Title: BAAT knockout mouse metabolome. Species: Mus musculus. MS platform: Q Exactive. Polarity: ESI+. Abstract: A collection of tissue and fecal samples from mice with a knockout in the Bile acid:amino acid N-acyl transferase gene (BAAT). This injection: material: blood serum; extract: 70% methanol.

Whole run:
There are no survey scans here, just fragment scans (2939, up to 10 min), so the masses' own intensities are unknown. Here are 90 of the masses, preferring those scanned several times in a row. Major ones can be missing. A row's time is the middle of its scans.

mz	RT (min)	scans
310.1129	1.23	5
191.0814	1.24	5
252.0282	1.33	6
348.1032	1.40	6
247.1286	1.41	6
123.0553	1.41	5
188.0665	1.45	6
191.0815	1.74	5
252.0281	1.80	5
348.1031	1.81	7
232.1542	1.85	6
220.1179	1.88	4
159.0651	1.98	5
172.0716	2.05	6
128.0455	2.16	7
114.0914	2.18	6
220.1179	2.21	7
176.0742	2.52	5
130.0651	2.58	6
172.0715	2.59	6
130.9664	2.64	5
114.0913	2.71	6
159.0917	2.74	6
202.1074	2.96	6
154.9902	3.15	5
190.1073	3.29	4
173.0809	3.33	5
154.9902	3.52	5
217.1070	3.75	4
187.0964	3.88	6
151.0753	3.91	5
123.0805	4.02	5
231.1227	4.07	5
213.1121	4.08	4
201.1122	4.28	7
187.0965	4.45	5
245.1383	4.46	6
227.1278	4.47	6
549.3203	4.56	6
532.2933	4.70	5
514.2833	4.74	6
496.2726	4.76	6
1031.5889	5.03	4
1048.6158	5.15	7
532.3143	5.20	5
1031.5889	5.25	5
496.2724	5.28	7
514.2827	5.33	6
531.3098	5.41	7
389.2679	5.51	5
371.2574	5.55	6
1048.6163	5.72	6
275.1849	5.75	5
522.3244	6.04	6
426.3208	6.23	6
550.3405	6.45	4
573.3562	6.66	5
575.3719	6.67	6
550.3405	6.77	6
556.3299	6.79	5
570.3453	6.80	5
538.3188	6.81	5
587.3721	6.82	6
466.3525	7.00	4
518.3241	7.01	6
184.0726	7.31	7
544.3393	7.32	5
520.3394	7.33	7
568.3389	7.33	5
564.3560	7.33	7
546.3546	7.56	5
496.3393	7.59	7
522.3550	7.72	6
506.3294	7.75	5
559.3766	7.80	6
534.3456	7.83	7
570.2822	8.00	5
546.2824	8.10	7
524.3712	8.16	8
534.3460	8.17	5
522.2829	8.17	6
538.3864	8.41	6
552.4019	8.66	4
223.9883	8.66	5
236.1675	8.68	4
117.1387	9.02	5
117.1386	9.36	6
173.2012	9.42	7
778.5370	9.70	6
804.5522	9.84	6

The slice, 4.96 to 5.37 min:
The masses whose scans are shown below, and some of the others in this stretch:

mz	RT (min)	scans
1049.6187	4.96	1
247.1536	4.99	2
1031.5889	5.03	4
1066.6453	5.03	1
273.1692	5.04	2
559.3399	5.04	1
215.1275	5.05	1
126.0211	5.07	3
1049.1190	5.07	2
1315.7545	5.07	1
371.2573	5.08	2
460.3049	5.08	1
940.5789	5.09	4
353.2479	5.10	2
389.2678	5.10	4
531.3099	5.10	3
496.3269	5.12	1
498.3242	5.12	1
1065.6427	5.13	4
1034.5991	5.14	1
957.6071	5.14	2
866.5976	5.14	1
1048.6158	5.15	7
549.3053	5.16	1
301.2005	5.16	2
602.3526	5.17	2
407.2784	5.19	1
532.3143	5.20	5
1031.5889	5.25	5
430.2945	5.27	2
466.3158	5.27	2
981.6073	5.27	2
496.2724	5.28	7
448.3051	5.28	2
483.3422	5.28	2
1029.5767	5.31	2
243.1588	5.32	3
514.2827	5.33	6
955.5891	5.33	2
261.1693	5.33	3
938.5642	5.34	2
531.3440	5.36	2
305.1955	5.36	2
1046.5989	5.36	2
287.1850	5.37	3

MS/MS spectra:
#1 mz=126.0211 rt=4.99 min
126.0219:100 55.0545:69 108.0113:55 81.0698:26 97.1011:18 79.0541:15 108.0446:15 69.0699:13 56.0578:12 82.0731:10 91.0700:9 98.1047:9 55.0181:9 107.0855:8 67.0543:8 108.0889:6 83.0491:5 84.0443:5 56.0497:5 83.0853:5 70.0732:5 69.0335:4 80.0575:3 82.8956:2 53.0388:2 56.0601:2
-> Mass differences fit H2O to 108.0113. Low-mass fragments fit 79.0541 C6H7+. No confident formula. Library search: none.

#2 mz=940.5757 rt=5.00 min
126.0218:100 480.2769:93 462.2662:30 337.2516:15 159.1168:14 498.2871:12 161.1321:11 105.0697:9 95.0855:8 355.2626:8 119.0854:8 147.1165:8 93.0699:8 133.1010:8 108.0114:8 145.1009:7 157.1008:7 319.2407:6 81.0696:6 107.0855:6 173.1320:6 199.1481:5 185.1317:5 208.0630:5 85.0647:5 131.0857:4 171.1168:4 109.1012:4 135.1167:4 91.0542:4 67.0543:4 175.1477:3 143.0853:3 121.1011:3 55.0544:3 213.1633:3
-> Low-mass fragments fit 173.1320 C13H17+, 161.1321 C12H17+, 159.1168 C12H15+, 157.1008 C12H13+, 147.1165 C11H15+, 145.1009 C11H13+, 133.1010 C10H13+, 119.0854 C9H11+, 107.0855 C8H11+, 105.0697 C8H9+, 95.0855 C7H11+, 93.0699 C7H9+, 81.0696 C6H9+. No confident formula. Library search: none.

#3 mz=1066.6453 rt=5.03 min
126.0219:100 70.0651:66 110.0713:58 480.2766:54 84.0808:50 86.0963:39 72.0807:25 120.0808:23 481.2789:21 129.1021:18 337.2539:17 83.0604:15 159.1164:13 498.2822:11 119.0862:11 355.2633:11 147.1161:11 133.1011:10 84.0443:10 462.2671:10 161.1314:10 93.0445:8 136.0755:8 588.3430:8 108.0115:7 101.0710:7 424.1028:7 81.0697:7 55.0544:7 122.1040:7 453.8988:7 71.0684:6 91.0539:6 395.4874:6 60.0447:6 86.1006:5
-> Low-mass fragments fit 159.1164 C12H15+, 147.1161 C11H15+, 136.0755 C8H10NO+, 133.1011 C10H13+, 129.1021 C6H13N2O+, 120.0808 C8H10N+, 110.0713 C5H8N3+, 101.0710 C4H9N2O+, 93.0445 C5H5N2+, 91.0539 C7H7+, 86.0963 C5H12N+, 84.0808 C5H10N+, 84.0443 C4H6NO+, 83.0604 C4H7N2+, 81.0697 C6H9+, 72.0807 C4H10N+, 70.0651 C4H8N+, 60.0447 C2H6NO+, 55.0544 C4H7+. No confident formula. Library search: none.

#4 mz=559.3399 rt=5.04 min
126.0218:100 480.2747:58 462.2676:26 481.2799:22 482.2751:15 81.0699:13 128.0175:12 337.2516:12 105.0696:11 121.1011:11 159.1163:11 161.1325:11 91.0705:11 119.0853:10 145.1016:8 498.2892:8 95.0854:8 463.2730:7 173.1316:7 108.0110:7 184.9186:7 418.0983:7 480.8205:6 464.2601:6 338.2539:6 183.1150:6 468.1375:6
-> Ion formula probably C28H51N2O7S+. This ion alone may not settle the call. (p = 0.83).
Peaks:
  498.2892 = C26H44NO6S+ loss of C2H7NO
  462.2676 = C26H40NO4S+
  338.2539 = C16H36NO6+
  337.2516 = C16H37N2O3S+
  173.1316 = C13H17+
  161.1325 = C12H17+
  159.1163 = C12H15+
  145.1016 = C11H13+
  126.0218 = C2H8NO3S+
  121.1011 = C9H13+
  119.0853 = C9H11+
  108.0110 = C2H6NO2S+
  105.0696 = C8H9+
  95.0854 = C7H11+
  81.0699 = C6H9+

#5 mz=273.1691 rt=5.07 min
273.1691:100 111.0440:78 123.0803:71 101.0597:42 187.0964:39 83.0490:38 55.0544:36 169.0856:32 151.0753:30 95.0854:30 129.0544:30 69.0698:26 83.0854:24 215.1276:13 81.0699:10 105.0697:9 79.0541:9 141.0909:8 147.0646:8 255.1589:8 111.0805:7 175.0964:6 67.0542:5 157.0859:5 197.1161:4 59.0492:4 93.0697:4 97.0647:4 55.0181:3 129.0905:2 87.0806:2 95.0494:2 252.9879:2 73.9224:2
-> Ion formula C14H25O5+; adduct and structure open. This scan alone may not settle the call. (p = 0.94).
Peaks:
  273.1691 = C14H25O5+ precursor
  255.1589 = C14H23O4+ loss of H2O
  215.1276 = C11H19O4+ loss of C3H6O
  197.1161 = C11H17O3+ loss of C3H8O2
  187.0964 = C9H15O4+ loss of C5H10O
  175.0964 = C8H15O4+ loss of C6H10O
  169.0856 = C9H13O3+ loss of C5H12O2
  157.0859 = C8H13O3+ loss of C6H12O2
  147.0646 = C6H11O4+ loss of C8H14O
  141.0909 = C8H13O2+ loss of C6H12O3
  129.0544 = C6H9O3+ loss of C8H16O2
  123.0803 = C8H11O+ loss of C6H14O4
  111.0805 = C7H11O+ loss of C7H14O4
  111.0440 = C6H7O2+ loss of C8H18O3
  105.0697 = C8H9+
  101.0597 = C5H9O2+ loss of C9H16O3
  97.0647 = C6H9O+ loss of C8H16O4
  95.0854 = C7H11+ loss of C7H14O5
  93.0697 = C7H9+ loss of C7H16O5
  83.0854 = C6H11+ loss of C8H14O5
  83.0490 = C5H7O+ loss of C9H18O4
  81.0699 = C6H9+ loss of C8H16O5
  79.0541 = C6H7+ loss of C8H18O5
  69.0698 = C5H9+
  67.0542 = C5H7+
  59.0492 = C3H7O+
  55.0544 = C4H7+

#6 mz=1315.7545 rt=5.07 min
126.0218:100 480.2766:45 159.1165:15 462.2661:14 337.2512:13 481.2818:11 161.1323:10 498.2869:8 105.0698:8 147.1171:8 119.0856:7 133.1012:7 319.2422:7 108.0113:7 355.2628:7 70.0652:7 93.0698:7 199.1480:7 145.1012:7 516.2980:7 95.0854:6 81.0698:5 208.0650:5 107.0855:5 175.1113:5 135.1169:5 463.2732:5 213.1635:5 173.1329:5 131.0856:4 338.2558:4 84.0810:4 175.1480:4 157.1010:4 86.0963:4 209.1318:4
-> Low-mass fragments fit 161.1323 C12H17+, 159.1165 C12H15+, 147.1171 C11H15+, 145.1012 C11H13+, 133.1012 C10H13+, 119.0856 C9H11+, 105.0698 C8H9+, 95.0854 C7H11+, 93.0698 C7H9+, 81.0698 C6H9+, 70.0652 C4H8N+. No confident formula. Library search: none.

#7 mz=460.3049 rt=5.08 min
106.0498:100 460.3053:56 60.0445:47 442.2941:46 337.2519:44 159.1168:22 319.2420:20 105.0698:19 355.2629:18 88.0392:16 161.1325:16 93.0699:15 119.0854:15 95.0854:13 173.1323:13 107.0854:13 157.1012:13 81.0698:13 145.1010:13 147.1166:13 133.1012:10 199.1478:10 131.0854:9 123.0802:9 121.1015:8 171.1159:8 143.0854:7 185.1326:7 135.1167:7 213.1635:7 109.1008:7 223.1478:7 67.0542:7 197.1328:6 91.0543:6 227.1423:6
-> Ion formula C27H42NO5+; adduct and structure open. (p = 1.00). Likely class: Steroids and steroid derivatives.
Peaks:
  460.3053 = C27H42NO5+ precursor
  442.2941 = C27H40NO4+ loss of H2O
  355.2629 = C24H35O2+ loss of C3H7NO3
  337.2519 = C24H33O+ loss of C3H9NO4
  319.2420 = C24H31+
  227.1423 = C16H19O+
  223.1478 = C17H19+
  213.1635 = C16H21+
  199.1478 = C15H19+
  197.1328 = C15H17+
  185.1326 = C14H17+
  173.1323 = C13H17+
  171.1159 = C13H15+
  161.1325 = C12H17+
  159.1168 = C12H15+
  157.1012 = C12H13+
  147.1166 = C11H15+
  145.1010 = C11H13+
  143.0854 = C11H11+
  135.1167 = C10H15+
  133.1012 = C10H13+
  131.0854 = C10H11+
  123.0802 = C8H11O+
  121.1015 = C9H13+
  119.0854 = C9H11+
  109.1008 = C8H13+
  107.0854 = C8H11+
  106.0498 = C3H8NO3+
  105.0698 = C8H9+
  95.0854 = C7H11+
  93.0699 = C7H9+
  91.0543 = C7H7+
  88.0392 = C3H6NO2+
  81.0698 = C6H9+
  67.0542 = C5H7+
  60.0445 = C2H6NO+

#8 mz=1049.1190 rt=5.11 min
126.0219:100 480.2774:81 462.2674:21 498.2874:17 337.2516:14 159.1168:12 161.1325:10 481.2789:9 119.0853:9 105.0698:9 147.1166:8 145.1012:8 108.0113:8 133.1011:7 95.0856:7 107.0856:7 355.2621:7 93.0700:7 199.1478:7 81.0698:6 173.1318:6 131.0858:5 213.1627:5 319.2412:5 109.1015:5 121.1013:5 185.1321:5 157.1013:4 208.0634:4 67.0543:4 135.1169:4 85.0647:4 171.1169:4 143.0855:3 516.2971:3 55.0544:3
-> Low-mass fragments fit 173.1318 C13H17+, 161.1325 C12H17+, 159.1168 C12H15+, 147.1166 C11H15+, 145.1012 C11H13+, 133.1011 C10H13+, 131.0858 C10H11+, 119.0853 C9H11+, 107.0856 C8H11+, 105.0698 C8H9+, 95.0856 C7H11+, 93.0700 C7H9+, 81.0698 C6H9+. No confident formula. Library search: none.

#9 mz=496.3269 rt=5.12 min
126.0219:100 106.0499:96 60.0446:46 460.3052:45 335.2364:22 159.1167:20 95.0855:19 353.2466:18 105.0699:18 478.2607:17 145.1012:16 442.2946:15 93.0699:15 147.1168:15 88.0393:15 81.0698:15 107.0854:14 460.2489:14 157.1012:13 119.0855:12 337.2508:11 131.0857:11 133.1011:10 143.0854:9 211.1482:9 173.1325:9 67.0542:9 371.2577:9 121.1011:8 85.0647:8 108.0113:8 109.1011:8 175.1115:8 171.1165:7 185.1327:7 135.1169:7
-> Ion formula C27H46NO7+; adduct and structure open. (p = 1.00).
Peaks:
  460.3052 = C27H42NO5+ loss of 2 H2O
  442.2946 = C27H40NO4+ loss of 3 H2O
  371.2577 = C24H35O3+
  353.2466 = C24H33O2+
  335.2364 = C24H31O+
  211.1482 = C16H19+
  185.1327 = C14H17+
  175.1115 = C12H15O+
  173.1325 = C13H17+
  171.1165 = C13H15+
  159.1167 = C12H15+
  157.1012 = C12H13+
  147.1168 = C11H15+
  145.1012 = C11H13+
  143.0854 = C11H11+
  135.1169 = C10H15+
  133.1011 = C10H13+
  131.0857 = C10H11+
  121.1011 = C9H13+
  119.0855 = C9H11+
  109.1011 = C8H13+
  107.0854 = C8H11+
  106.0499 = C3H8NO3+
  105.0699 = C8H9+
  95.0855 = C7H11+
  93.0699 = C7H9+
  88.0393 = C3H6NO2+
  85.0647 = C5H9O+
  81.0698 = C6H9+
  67.0542 = C5H7+
  60.0446 = C2H6NO+

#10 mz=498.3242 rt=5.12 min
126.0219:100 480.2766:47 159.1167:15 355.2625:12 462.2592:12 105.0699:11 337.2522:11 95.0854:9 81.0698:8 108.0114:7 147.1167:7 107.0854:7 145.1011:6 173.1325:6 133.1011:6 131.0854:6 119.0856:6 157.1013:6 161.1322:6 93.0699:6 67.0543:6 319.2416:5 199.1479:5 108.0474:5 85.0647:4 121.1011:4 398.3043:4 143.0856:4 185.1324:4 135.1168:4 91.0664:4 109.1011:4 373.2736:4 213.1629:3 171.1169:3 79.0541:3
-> Ion formula probably C27H48NO5S+. (p = 0.55).
Peaks:
  355.2625 = C24H35O2+
  337.2522 = C24H33O+
  319.2416 = C24H31+
  199.1479 = C15H19+
  173.1325 = C13H17+
  161.1322 = C12H17+
  159.1167 = C12H15+
  157.1013 = C12H13+
  147.1167 = C11H15+
  145.1011 = C11H13+
  133.1011 = C10H13+
  131.0854 = C10H11+
  126.0219 = C2H8NO3S+
  119.0856 = C9H11+
  108.0474 = C3H10NOS+
  108.0114 = C2H6NO2S+
  107.0854 = C8H11+
  105.0699 = C8H9+
  95.0854 = C7H11+
  93.0699 = C7H9+
  85.0647 = C5H9O+
  81.0698 = C6H9+
  67.0543 = C5H7+
Ranked candidates for C27H47NO5S [M+H]+:
  CC(CCC(=O)NCCS(=O)(=O)O)C1CCC2C3CC(C)C4CC(O)CCC4(C)C3CCC12C, p=0.05
  CC1CCC2(C)C(C1)CC(O)C1C2CCC2(C)C(C(C)CCC(=O)NCCS(=O)(=O)O)CCC12, p=0.04
  COC1CCC2(C)C(CCC3C2CCC2(C)C(C(C)CCC(=O)NCCS(=O)(=O)O)CCC32)C1 (in silico), p=0.04
  CC1CC2CC(O)CCC2(C)C2CCC3(C)C(C(C)CCC(=O)NCCS(=O)(=O)O)CCC3C12 (in silico), p=0.04
  CC(CCC(=O)NCCS(=O)(=O)O)C1CCC2C1(C)CCC1C3(C)CCCCC3CC(O)C12C, p=0.04
  other, p=0.79

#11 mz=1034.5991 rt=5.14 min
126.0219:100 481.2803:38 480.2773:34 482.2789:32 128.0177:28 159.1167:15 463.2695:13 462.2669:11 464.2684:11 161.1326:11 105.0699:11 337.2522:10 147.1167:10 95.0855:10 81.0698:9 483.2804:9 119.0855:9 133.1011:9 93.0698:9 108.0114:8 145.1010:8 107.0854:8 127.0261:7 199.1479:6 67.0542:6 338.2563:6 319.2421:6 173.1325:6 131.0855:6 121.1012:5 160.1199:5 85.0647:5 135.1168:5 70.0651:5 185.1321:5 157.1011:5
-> Low-mass fragments fit 173.1325 C13H17+, 161.1326 C12H17+, 159.1167 C12H15+, 147.1167 C11H15+, 145.1010 C11H13+, 135.1168 C10H15+, 133.1011 C10H13+, 131.0855 C10H11+, 121.1012 C9H13+, 119.0855 C9H11+, 107.0854 C8H11+, 105.0699 C8H9+, 95.0855 C7H11+, 93.0698 C7H9+, 85.0647 C5H9O+, 81.0698 C6H9+, 70.0651 C4H8N+, 67.0542 C5H7+. No confident formula. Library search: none.

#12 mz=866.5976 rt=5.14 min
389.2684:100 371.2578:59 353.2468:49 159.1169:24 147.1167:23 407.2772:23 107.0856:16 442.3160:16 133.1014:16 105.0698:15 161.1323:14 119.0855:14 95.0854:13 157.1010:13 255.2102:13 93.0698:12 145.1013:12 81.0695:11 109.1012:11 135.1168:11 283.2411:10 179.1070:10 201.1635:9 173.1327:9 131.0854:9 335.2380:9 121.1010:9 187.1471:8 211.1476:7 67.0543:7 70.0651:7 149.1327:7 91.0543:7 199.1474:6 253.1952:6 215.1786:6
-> Ion formula C48H84NO12+; adduct and structure open. This ion alone may not settle the call. (p = 0.95).
Peaks:
  442.3160 = C24H44NO6+
  407.2772 = C24H39O5+
  389.2684 = C24H37O4+
  371.2578 = C24H35O3+
  353.2468 = C24H33O2+
  335.2380 = C24H31O+
  283.2411 = C21H31+
  255.2102 = C19H27+
  253.1952 = C19H25+
  215.1786 = C16H23+
  211.1476 = C16H19+
  201.1635 = C15H21+
  199.1474 = C15H19+
  187.1471 = C14H19+
  179.1070 = C11H15O2+
  173.1327 = C13H17+
  161.1323 = C12H17+
  159.1169 = C12H15+
  157.1010 = C12H13+
  149.1327 = C11H17+
  147.1167 = C11H15+
  145.1013 = C11H13+
  135.1168 = C10H15+
  133.1014 = C10H13+
  131.0854 = C10H11+
  121.1010 = C9H13+
  119.0855 = C9H11+
  109.1012 = C8H13+
  107.0856 = C8H11+
  105.0698 = C8H9+
  95.0854 = C7H11+
  93.0698 = C7H9+
  91.0543 = C7H7+
  81.0695 = C6H9+
  70.0651 = C4H8N+
  67.0543 = C5H7+

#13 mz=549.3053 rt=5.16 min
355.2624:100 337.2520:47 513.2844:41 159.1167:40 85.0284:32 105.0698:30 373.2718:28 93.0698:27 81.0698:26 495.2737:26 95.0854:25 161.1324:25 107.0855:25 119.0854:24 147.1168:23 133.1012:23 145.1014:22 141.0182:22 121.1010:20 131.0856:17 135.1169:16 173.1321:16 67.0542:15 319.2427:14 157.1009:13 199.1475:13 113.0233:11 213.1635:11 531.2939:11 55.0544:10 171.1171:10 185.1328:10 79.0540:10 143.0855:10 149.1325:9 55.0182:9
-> Ion formula C30H45O9+; adduct and structure open. (p = 0.99). Likely class: Steroids and steroid derivatives.
Peaks:
  531.2939 = C30H43O8+ loss of H2O
  513.2844 = C30H41O7+ loss of 2 H2O
  495.2737 = C30H39O6+ loss of 3 H2O
  355.2624 = C24H35O2+ loss of C6H10O7
  337.2520 = C24H33O+
  319.2427 = C24H31+
  213.1635 = C16H21+
  199.1475 = C15H19+
  185.1328 = C14H17+
  173.1321 = C13H17+
  171.1171 = C13H15+
  161.1324 = C12H17+
  159.1167 = C12H15+
  157.1009 = C12H13+
  149.1325 = C11H17+
  147.1168 = C11H15+
  145.1014 = C11H13+
  143.0855 = C11H11+
  141.0182 = C6H5O4+
  135.1169 = C10H15+
  133.1012 = C10H13+
  131.0856 = C10H11+
  121.1010 = C9H13+
  119.0854 = C9H11+
  113.0233 = C5H5O3+
  107.0855 = C8H11+
  105.0698 = C8H9+
  95.0854 = C7H11+
  93.0698 = C7H9+
  85.0284 = C4H5O2+
  81.0698 = C6H9+
  79.0540 = C6H7+
  67.0542 = C5H7+
  55.0544 = C4H7+
  55.0182 = C3H3O+

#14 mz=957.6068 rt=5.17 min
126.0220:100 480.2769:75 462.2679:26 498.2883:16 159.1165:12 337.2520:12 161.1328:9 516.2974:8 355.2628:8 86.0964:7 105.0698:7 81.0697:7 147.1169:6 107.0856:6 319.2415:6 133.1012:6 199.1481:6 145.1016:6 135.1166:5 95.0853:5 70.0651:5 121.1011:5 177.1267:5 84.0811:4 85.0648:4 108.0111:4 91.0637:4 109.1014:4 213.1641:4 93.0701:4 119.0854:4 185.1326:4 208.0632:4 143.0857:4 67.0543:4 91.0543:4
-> Low-mass fragments fit 161.1328 C12H17+, 159.1165 C12H15+, 147.1169 C11H15+, 145.1016 C11H13+, 135.1166 C10H15+, 133.1012 C10H13+, 107.0856 C8H11+, 105.0698 C8H9+, 86.0964 C5H12N+, 81.0697 C6H9+. No confident formula. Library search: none.

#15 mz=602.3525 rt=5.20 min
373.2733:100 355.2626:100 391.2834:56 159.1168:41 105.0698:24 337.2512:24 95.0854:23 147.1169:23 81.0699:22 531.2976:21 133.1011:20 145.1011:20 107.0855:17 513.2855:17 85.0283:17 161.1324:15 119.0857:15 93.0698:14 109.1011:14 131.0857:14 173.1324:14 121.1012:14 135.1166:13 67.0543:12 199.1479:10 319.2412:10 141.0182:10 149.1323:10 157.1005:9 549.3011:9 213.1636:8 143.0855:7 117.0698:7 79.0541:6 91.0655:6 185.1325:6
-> [M+NH4]+ of C30H48O11; a weak lead is CC(CCC(=O)O)C1CCC2C3C(OC4OC(C(=O)O)C(O)C(O)C4O)C(O)C4CC(O)CCC4(C)C3CCC12C or something close to it. (p = 0.52).
Peaks:
  513.2855 = C30H41O7+
  391.2834 = C24H39O4+
  373.2733 = C24H37O3+
  319.2412 = C24H31+
  213.1636 = C16H21+
  199.1479 = C15H19+
  185.1325 = C14H17+
  173.1324 = C13H17+
  161.1324 = C12H17+
  159.1168 = C12H15+
  157.1005 = C12H13+
  149.1323 = C11H17+
  147.1169 = C11H15+
  145.1011 = C11H13+
  143.0855 = C11H11+
  141.0182 = C6H5O4+
  135.1166 = C10H15+
  133.1011 = C10H13+
  131.0857 = C10H11+
  121.1012 = C9H13+
  119.0857 = C9H11+
  117.0698 = C9H9+
  109.1011 = C8H13+
  107.0855 = C8H11+
  105.0698 = C8H9+
  95.0854 = C7H11+
  93.0698 = C7H9+
  85.0283 = C4H5O2+
  81.0699 = C6H9+
  79.0541 = C6H7+
  67.0543 = C5H7+
Ranked candidates for C30H48O11 [M+NH4]+:
  CC(CCC(=O)O)C1CCC2C3C(OC4OC(C(=O)O)C(O)C(O)C4O)C(O)C4CC(O)CCC4(C)C3CCC12C, p=0.12
  hyocholate 6-O-(beta-glucuronate), CC(CCC(=O)O)C1CCC2C3C(O)C(OC4OC(C(=O)O)C(O)C(O)C4O)C4CC(O)CCC4(C)C3CCC12C, p=0.12
  Cholic acid glucuronide, CC(CCC(=O)O)C1CCC2C3C(O)CC4CC(OC5OC(C(=O)O)C(O)C(O)C5O)CCC4(C)C3CC(O)C12C, p=0.03
  CC(CCC(=O)O)C1CCC2C3C(O)C(O)C4CC(OC5OC(C(=O)O)C(O)C(O)C5O)CCC4(C)C3CCC12C (in silico), p=0.03
  other, p=0.70

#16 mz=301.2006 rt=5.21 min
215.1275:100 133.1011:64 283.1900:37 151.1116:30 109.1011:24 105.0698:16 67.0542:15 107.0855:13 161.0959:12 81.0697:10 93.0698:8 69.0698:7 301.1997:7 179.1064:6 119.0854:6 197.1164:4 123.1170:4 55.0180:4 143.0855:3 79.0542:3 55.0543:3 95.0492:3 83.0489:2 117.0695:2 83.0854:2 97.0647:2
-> C16H29O5+; most likely C16H28O5 as [M+H]+. No structure assigned. (p = 0.82).
Peaks:
  301.1997 = C16H29O5+ precursor
  283.1900 = C16H27O4+ loss of H2O
  215.1275 = C11H19O4+ loss of C5H10O
  161.0959 = C11H13O+
  151.1116 = C10H15O+ loss of C6H14O4
  133.1011 = C10H13+
  119.0854 = C9H11+
  109.1011 = C8H13+ loss of C8H16O5
  107.0855 = C8H11+ loss of C8H18O5
  105.0698 = C8H9+
  93.0698 = C7H9+
  81.0697 = C6H9+
  69.0698 = C5H9+
  67.0542 = C5H7+

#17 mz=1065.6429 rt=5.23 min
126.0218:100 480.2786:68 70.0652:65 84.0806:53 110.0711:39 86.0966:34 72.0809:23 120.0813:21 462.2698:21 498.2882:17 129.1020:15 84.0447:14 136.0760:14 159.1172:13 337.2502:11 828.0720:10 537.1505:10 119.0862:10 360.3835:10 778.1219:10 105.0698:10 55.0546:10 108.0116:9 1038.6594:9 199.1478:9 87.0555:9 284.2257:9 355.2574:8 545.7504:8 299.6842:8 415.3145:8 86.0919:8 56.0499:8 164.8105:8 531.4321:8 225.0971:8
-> Low-mass fragments fit 159.1172 C12H15+, 136.0760 C8H10NO+, 129.1020 C6H13N2O+, 120.0813 C8H10N+, 110.0711 C5H8N3+, 105.0698 C8H9+, 87.0555 C3H7N2O+, 86.0966 C5H12N+, 84.0806 C5H10N+, 84.0447 C4H6NO+, 72.0809 C4H10N+, 70.0652 C4H8N+, 56.0499 C3H6N+, 55.0546 C4H7+. No confident formula. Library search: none.

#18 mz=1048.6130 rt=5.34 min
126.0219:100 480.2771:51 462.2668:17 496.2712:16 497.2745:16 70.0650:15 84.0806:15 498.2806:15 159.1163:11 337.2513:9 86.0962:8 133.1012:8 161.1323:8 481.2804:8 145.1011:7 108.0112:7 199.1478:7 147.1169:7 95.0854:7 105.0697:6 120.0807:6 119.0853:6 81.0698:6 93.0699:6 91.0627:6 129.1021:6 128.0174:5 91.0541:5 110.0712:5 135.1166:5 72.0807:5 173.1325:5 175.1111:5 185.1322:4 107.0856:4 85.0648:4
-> Ion formula probably C52H94N3O14S2+. This ion alone may not settle the call. (p = 0.84).
Peaks:
  480.2771 = C26H42NO5S+
  199.1478 = C15H19+
  185.1322 = C14H17+
  175.1111 = C12H15O+
  173.1325 = C13H17+
  161.1323 = C12H17+
  159.1163 = C12H15+
  147.1169 = C11H15+
  145.1011 = C11H13+
  135.1166 = C10H15+
  133.1012 = C10H13+
  129.1021 = C6H13N2O+
  126.0219 = C2H8NO3S+
  120.0807 = C8H10N+
  119.0853 = C9H11+
  110.0712 = C5H8N3+
  108.0112 = C2H6NO2S+
  107.0856 = C8H11+
  105.0697 = C8H9+
  95.0854 = C7H11+
  93.0699 = C7H9+
  91.0541 = C7H7+
  86.0962 = C5H12N+
  85.0648 = C5H9O+
  84.0806 = C5H10N+
  81.0698 = C6H9+
  72.0807 = C4H10N+
  70.0650 = C4H8N+

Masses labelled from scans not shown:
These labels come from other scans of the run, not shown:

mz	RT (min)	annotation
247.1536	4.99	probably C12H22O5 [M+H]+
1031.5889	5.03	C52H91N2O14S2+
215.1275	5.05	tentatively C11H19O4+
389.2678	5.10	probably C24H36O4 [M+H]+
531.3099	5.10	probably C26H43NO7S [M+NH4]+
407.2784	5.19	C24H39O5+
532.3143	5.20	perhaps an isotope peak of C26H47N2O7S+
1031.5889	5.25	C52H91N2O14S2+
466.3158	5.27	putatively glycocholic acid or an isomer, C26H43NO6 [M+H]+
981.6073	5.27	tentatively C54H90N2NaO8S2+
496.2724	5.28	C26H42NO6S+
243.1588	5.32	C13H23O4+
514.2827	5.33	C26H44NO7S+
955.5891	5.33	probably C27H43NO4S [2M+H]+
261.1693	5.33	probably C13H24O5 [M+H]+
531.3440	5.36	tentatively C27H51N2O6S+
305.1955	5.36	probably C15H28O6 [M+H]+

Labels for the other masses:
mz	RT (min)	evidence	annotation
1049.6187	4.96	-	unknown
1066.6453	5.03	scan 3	unknown
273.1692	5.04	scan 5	probably C14H25O5+
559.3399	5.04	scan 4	tentatively C28H51N2O7S+
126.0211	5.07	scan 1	unknown
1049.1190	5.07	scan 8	unknown
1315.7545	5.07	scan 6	unknown
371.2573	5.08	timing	probably [M+H-H2O]+ of the molecule that gives 389.2678 (C24H36O4)
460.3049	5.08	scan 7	C27H42NO5+
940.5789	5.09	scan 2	unknown
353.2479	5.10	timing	probably [M+H-2H2O]+ of the molecule that gives 389.2678 (C24H36O4)
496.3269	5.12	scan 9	C27H46NO7+
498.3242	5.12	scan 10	tentatively C27H48NO5S+
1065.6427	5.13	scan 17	unknown
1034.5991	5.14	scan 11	unknown
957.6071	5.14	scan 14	unknown
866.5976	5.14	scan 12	probably C48H84NO12+
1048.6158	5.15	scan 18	tentatively C52H94N3O14S2+
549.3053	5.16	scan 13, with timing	probably [M+H-2H2O]+ of the molecule that gives 602.3526 (C30H48O11)
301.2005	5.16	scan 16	probably C16H28O5 [M+H]+
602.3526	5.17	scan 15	tentatively CC(CCC(=O)O)C1CCC2C3C(OC4OC(C(=O)O)C(O)C(O)C4O)C(O)C4CC(O)CCC4(C)C3CCC12C or an isomer, C30H48O11 [M+NH4]+
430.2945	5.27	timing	probably [M+H-2H2O]+ of the molecule that gives 466.3158 (putatively glycocholic acid or an isomer)
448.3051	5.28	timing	probably [M+H-H2O]+ of the molecule that gives 466.3158 (putatively glycocholic acid or an isomer)
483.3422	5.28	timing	probably [M+NH4]+ of the molecule that gives 466.3158 (putatively glycocholic acid or an isomer)
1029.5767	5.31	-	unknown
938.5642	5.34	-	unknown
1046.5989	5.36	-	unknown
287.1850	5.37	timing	probably [M+H-H2O]+ of the molecule that gives 305.1955 (C15H28O6)

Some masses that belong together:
- At 5.10 min, 3 masses probably come from one molecule, C24H36O4: 389.2678 [M+H]+, 371.2573 [M+H-H2O]+ and 353.2479 [M+H-2H2O]+.
- At 5.17 min, 2 masses probably come from one molecule, tentatively CC(CCC(=O)O)C1CCC2C3C(OC4OC(C(=O)O)C(O)C(O)C4O)C(O)C4CC(O)CCC4(C)C3CCC12C or an isomer (C30H48O11): 602.3526 [M+NH4]+ and 549.3053 [M+H-2H2O]+.
- At 5.27 min, 4 masses probably come from one molecule, putatively glycocholic acid or an isomer (C26H43NO6): 466.3158 [M+H]+, 483.3422 [M+NH4]+, 448.3051 [M+H-H2O]+ and 430.2945 [M+H-2H2O]+.
- At 5.36 min, 2 masses probably come from one molecule, C15H28O6: 305.1955 [M+H]+ and 287.1850 [M+H-H2O]+.